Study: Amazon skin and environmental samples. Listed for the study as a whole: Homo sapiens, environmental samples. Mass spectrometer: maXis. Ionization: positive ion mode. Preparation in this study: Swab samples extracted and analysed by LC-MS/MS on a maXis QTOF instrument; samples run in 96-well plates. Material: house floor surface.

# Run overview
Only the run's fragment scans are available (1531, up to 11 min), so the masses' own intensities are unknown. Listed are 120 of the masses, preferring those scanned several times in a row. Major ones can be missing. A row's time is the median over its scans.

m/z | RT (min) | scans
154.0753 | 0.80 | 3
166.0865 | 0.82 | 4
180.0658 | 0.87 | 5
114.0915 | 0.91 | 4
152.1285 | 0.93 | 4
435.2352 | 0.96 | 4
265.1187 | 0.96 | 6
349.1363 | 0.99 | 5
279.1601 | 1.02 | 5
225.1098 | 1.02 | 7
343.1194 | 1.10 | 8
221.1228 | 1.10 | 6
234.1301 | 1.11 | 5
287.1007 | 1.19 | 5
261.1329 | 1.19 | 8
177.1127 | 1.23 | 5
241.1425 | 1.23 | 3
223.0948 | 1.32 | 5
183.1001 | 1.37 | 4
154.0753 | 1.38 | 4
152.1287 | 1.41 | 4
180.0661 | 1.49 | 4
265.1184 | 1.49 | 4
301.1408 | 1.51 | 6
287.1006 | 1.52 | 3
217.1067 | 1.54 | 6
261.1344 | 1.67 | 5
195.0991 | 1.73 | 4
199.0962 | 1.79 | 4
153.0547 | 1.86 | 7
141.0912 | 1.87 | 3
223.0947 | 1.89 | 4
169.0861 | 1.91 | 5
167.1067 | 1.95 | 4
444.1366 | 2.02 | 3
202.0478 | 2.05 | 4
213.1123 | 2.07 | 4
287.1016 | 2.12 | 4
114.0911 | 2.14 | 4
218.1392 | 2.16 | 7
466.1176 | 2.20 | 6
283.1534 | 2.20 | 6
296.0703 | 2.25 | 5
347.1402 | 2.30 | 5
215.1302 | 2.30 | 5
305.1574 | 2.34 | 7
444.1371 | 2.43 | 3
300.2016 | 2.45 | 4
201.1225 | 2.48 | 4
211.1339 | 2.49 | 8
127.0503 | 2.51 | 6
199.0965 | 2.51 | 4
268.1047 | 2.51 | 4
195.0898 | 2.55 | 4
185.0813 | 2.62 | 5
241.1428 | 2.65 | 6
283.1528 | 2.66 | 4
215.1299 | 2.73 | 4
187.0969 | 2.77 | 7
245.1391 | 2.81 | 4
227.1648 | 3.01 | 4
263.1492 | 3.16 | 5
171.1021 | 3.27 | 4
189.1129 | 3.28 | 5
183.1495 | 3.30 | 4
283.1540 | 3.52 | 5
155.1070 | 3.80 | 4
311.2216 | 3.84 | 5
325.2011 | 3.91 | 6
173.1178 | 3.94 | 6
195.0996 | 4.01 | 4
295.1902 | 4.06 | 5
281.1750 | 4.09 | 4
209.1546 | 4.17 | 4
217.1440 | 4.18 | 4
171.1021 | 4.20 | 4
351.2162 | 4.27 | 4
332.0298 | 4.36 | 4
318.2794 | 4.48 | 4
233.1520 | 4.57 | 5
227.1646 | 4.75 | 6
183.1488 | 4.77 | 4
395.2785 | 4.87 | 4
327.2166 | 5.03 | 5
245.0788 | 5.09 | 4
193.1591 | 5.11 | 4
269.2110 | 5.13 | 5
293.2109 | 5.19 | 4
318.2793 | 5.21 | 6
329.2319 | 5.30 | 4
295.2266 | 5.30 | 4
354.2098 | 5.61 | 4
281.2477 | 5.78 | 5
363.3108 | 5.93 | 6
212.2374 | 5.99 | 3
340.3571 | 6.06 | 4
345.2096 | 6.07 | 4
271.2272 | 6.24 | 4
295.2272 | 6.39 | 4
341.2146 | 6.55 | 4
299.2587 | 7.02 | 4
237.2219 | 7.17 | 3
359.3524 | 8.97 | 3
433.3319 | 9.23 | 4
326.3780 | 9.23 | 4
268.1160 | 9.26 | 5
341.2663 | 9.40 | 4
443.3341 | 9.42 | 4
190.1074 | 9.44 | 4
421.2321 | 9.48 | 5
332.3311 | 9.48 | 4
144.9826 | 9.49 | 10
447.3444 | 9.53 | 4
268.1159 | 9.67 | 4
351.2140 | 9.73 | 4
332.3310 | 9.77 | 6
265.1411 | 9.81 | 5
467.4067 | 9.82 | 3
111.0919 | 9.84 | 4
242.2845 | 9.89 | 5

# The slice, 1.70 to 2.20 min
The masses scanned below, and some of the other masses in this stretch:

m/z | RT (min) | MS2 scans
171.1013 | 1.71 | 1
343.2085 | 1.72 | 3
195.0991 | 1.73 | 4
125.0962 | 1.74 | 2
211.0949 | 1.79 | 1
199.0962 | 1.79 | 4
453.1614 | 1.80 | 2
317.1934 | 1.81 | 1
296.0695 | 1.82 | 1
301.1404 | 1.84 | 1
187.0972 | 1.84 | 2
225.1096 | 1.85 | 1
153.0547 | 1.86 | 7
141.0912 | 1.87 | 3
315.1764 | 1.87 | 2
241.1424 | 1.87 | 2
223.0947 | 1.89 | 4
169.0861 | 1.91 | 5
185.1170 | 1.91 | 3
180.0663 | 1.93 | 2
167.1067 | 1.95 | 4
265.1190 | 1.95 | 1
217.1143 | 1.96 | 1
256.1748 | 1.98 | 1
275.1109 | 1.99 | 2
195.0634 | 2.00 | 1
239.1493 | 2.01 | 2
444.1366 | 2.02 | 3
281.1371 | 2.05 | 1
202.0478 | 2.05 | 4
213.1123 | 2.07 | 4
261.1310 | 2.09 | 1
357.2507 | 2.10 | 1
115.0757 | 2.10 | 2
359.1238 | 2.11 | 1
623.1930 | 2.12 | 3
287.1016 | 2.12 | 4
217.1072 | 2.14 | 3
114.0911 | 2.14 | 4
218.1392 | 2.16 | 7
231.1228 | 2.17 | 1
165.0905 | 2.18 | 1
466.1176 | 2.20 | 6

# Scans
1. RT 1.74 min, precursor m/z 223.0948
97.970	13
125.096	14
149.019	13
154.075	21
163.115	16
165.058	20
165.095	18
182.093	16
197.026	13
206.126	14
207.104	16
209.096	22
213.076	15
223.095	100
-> Ion formula probably C10H16NaO4+. This scan alone may not settle the call. Much of the strong signal is not assigned to this ion.

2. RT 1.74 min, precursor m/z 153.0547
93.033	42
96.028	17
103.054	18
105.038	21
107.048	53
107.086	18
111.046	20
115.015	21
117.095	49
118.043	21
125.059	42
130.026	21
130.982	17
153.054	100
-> C8H9O3+; most likely C8H8O3 as [M+H]+. No structure assigned.

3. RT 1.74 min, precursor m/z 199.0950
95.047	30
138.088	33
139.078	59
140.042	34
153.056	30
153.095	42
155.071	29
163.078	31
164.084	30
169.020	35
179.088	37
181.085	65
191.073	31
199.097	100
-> Neutral losses: H2O to 181.085, HF to 179.088. Small ions: 153.056 C8H9O3+.

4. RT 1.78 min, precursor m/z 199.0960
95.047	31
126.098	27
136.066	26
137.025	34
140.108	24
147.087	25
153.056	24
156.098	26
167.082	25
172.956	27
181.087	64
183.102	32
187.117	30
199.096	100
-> Ion formula probably C10H15O4+. Much of the strong signal is not assigned to this ion.

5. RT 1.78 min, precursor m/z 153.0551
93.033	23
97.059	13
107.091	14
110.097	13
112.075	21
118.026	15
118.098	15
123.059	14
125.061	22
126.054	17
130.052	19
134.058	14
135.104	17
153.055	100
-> Ion formula C8H9O3+; adduct and structure open. Much of the strong signal is not assigned to this ion.

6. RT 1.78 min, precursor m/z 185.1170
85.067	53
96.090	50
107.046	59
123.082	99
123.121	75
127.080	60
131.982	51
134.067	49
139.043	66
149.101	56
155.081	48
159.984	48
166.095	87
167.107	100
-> Ion formula C10H17O3+; adduct and structure open. Much of the strong signal is not assigned to this ion.

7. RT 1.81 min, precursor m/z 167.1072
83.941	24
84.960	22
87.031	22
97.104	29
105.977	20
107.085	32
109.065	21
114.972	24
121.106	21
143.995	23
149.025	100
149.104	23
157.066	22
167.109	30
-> Ion formula probably C10H15O2+. Much of the strong signal is not assigned to this ion.

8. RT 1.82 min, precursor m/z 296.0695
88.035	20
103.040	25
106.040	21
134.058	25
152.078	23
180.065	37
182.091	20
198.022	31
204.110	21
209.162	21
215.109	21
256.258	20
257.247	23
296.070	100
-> Tentatively Acetyl-sulfamethoxazole, CC(=O)Nc1ccc(S(=O)(=O)Nc2cc(C)on2)cc1 (C12H13N3O4S, [M+H]+).

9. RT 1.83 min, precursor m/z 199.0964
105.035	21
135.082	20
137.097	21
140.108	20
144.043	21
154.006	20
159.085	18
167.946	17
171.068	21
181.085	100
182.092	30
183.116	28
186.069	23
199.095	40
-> Ion formula probably C10H15O4+. This scan alone may not settle the call.

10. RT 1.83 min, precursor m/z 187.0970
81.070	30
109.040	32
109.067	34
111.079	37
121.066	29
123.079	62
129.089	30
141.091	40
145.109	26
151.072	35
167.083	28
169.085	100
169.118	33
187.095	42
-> Ion formula C9H15O4+; adduct and structure open. This ion alone may not settle the call. Much of the strong signal is not assigned to this ion.

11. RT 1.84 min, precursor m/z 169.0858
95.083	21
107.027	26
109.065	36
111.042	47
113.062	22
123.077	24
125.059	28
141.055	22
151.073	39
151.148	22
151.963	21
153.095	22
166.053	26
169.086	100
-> C9H13O3+; most likely C9H12O3 as [M+H]+. No structure assigned.

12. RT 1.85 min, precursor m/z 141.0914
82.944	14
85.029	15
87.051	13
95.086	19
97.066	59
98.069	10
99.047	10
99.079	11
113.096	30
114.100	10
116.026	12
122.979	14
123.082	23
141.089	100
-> Neutral losses: H2O to 123.082, CO to 113.096, CH2O2 to 95.086, C4H8 to 85.029. Small ions: 97.066 C6H9O+, 95.086 C7H11+, 85.029 C4H5O2+.

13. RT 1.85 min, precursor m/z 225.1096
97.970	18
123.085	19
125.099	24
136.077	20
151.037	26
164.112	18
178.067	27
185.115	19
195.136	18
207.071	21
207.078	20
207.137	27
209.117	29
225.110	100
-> Ion formula probably C10H18NaO4+. This scan alone may not settle the call. Much of the strong signal is not assigned to this ion.

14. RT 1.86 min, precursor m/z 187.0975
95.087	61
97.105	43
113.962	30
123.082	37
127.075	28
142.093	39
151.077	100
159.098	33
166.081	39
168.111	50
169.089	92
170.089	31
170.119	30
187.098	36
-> Ion formula probably C9H15O4+. Much of the strong signal is not assigned to this ion.

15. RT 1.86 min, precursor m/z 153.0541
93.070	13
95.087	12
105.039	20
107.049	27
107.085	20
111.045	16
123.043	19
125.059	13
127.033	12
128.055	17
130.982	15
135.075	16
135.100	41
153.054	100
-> Ion formula probably C8H9O3+.

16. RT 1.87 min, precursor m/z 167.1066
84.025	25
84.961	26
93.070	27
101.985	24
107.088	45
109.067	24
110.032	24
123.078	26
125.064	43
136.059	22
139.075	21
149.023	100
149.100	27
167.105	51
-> Ion formula C10H15O2+; adduct and structure open. Much of the strong signal is not assigned to this ion.

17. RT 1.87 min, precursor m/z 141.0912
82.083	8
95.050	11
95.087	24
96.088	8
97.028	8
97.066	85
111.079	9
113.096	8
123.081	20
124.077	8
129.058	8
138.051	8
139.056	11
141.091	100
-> Ion formula C8H13O2+; adduct and structure open. (p = 0.99).
Assigned peaks: 95.050 C6H7O+; 97.028 C5H5O2+; 97.066 C6H9O+; 113.096 C7H13O+; 123.081 C8H11O+; 141.091 C8H13O2+ precursor

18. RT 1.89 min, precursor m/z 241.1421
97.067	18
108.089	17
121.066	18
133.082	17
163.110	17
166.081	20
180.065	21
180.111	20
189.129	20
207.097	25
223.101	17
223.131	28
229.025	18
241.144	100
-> Ion formula probably C13H21O4+. This scan alone may not settle the call. Much of the strong signal is not assigned to this ion.

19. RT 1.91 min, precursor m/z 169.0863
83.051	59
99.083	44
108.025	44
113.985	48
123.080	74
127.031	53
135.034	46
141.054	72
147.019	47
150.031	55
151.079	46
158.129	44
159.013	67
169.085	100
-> C9H13O3+; most likely C9H12O3 as [M+H]+. No structure assigned. Much of the strong signal is not assigned to this ion.

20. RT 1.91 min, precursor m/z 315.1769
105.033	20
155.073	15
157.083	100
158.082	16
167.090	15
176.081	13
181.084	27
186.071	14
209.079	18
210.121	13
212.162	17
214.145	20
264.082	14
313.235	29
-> Not annotated.

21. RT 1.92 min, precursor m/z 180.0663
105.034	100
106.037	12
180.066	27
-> Ion formula C9H10NO3+; adduct and structure open. This scan alone may not settle the call. (p = 0.98).
Assigned peaks: 105.034 C7H5O+; 180.066 C9H10NO3+ precursor

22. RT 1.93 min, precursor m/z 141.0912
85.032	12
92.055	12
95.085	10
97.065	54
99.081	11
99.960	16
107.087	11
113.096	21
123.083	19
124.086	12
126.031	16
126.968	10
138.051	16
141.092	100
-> Ion formula C8H13O2+; adduct and structure open.

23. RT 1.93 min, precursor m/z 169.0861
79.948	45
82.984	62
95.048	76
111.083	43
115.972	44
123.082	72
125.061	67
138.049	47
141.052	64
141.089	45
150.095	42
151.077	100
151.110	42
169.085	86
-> C9H13O3+; most likely C9H12O3 as [M+H]+. No structure assigned. Much of the strong signal is not assigned to this ion.

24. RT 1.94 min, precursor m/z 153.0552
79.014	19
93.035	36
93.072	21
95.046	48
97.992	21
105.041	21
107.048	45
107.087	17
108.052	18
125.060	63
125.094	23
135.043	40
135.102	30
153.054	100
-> Ion formula C8H9O3+; adduct and structure open.

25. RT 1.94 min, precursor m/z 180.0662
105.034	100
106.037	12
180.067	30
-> Ion formula C9H10NO3+; adduct and structure open. (p = 1.00).
Assigned peaks: 105.034 C7H5O+; 180.067 C9H10NO3+ precursor

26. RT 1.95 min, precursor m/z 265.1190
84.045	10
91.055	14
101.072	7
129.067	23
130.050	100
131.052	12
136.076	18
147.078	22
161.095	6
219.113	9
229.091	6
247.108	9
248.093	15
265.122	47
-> Likely Phenylacetylglutamine, NC(=O)CCC(NC(=O)Cc1ccccc1)C(=O)O (C13H16N2O4, [M+H]+). This scan alone may not settle the call. (p = 0.86).
Candidates for C13H16N2O4 [M+H]+, with the chance of each: Phenylacetylglutamine, NC(=O)CCC(NC(=O)Cc1ccccc1)C(=O)O: 86%; something else: 14%
Assigned peaks: 84.045 C4H6NO+; 101.072 C4H9N2O+; 130.050 C5H8NO3+; 136.076 C8H10NO+; 219.113 C12H15N2O2+; 247.108 C13H15N2O3+; 248.093 C13H14NO4+

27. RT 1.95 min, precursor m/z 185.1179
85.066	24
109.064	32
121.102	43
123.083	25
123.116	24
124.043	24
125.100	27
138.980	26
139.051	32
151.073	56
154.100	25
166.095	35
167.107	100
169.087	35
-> Neutral losses: H2O to 167.107, CH2O2 + H2O to 121.102. Small ions: 121.102 C9H13+, 85.066 C5H9O+.

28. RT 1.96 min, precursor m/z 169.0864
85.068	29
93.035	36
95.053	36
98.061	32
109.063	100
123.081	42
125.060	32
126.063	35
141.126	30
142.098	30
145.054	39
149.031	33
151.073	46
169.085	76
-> C9H13O3+; most likely C9H12O3 as [M+H]+. No structure assigned.

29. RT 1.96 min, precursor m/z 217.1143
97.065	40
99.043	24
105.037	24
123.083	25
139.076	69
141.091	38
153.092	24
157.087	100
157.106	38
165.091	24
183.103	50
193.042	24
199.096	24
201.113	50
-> No confident match or formula.

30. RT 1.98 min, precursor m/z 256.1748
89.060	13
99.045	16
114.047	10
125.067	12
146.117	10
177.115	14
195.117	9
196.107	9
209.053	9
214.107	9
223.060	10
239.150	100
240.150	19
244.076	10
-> No confident match or formula.

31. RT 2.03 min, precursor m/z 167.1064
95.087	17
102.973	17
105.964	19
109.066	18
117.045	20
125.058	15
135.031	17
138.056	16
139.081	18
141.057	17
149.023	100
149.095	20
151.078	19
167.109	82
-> Neutral losses: H2O to 149.095, C3H6 to 125.058. Small ions: 109.066 C7H9O+.

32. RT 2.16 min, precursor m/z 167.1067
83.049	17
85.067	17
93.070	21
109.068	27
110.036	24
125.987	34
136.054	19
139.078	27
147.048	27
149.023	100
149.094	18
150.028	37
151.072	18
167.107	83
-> Ion formula C10H15O2+; adduct and structure open. Much of the strong signal is not assigned to this ion.

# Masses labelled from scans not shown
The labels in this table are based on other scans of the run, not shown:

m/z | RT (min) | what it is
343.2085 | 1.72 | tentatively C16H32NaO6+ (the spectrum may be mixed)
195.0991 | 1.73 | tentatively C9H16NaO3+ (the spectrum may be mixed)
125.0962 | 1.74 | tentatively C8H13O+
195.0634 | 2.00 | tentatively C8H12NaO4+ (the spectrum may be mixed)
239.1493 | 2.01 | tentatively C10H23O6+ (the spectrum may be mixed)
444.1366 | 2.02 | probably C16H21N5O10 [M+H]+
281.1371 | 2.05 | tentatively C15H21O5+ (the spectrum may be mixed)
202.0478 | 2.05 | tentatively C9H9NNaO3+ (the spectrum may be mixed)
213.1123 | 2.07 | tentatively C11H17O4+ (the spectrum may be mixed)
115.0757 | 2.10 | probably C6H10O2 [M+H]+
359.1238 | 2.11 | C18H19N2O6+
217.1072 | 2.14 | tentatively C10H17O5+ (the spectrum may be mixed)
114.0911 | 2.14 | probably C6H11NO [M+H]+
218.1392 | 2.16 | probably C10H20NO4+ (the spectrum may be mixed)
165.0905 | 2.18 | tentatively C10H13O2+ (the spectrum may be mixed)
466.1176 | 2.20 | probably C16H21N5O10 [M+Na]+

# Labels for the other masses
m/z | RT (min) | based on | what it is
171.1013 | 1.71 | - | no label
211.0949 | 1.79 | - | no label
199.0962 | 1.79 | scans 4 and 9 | tentatively C10H15O4+ (the spectrum may be mixed)
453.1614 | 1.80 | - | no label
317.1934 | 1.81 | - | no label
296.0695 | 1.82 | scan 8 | tentatively Acetyl-sulfamethoxazole, C12H13N3O4S [M+H]+
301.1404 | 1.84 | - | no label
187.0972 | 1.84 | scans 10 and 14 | probably C9H15O4+ (the spectrum may be mixed)
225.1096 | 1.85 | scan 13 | tentatively C10H18NaO4+ (the spectrum may be mixed)
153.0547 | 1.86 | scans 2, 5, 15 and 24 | probably C8H8O3 [M+H]+
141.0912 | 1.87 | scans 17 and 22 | C8H13O2+
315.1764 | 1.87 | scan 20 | no label
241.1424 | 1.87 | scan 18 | tentatively C13H21O4+ (the spectrum may be mixed)
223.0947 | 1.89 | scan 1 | tentatively C10H16NaO4+ (the spectrum may be mixed)
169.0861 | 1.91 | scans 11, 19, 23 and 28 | probably C9H12O3 [M+H]+
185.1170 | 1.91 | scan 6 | probably C10H17O3+ (the spectrum may be mixed)
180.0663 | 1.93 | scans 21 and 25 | probably C9H10NO3+
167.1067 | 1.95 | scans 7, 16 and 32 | tentatively C10H15O2+ (the spectrum may be mixed)
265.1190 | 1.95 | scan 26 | likely Phenylacetylglutamine, C13H16N2O4 [M+H]+
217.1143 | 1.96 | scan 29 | no label
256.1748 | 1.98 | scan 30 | no label
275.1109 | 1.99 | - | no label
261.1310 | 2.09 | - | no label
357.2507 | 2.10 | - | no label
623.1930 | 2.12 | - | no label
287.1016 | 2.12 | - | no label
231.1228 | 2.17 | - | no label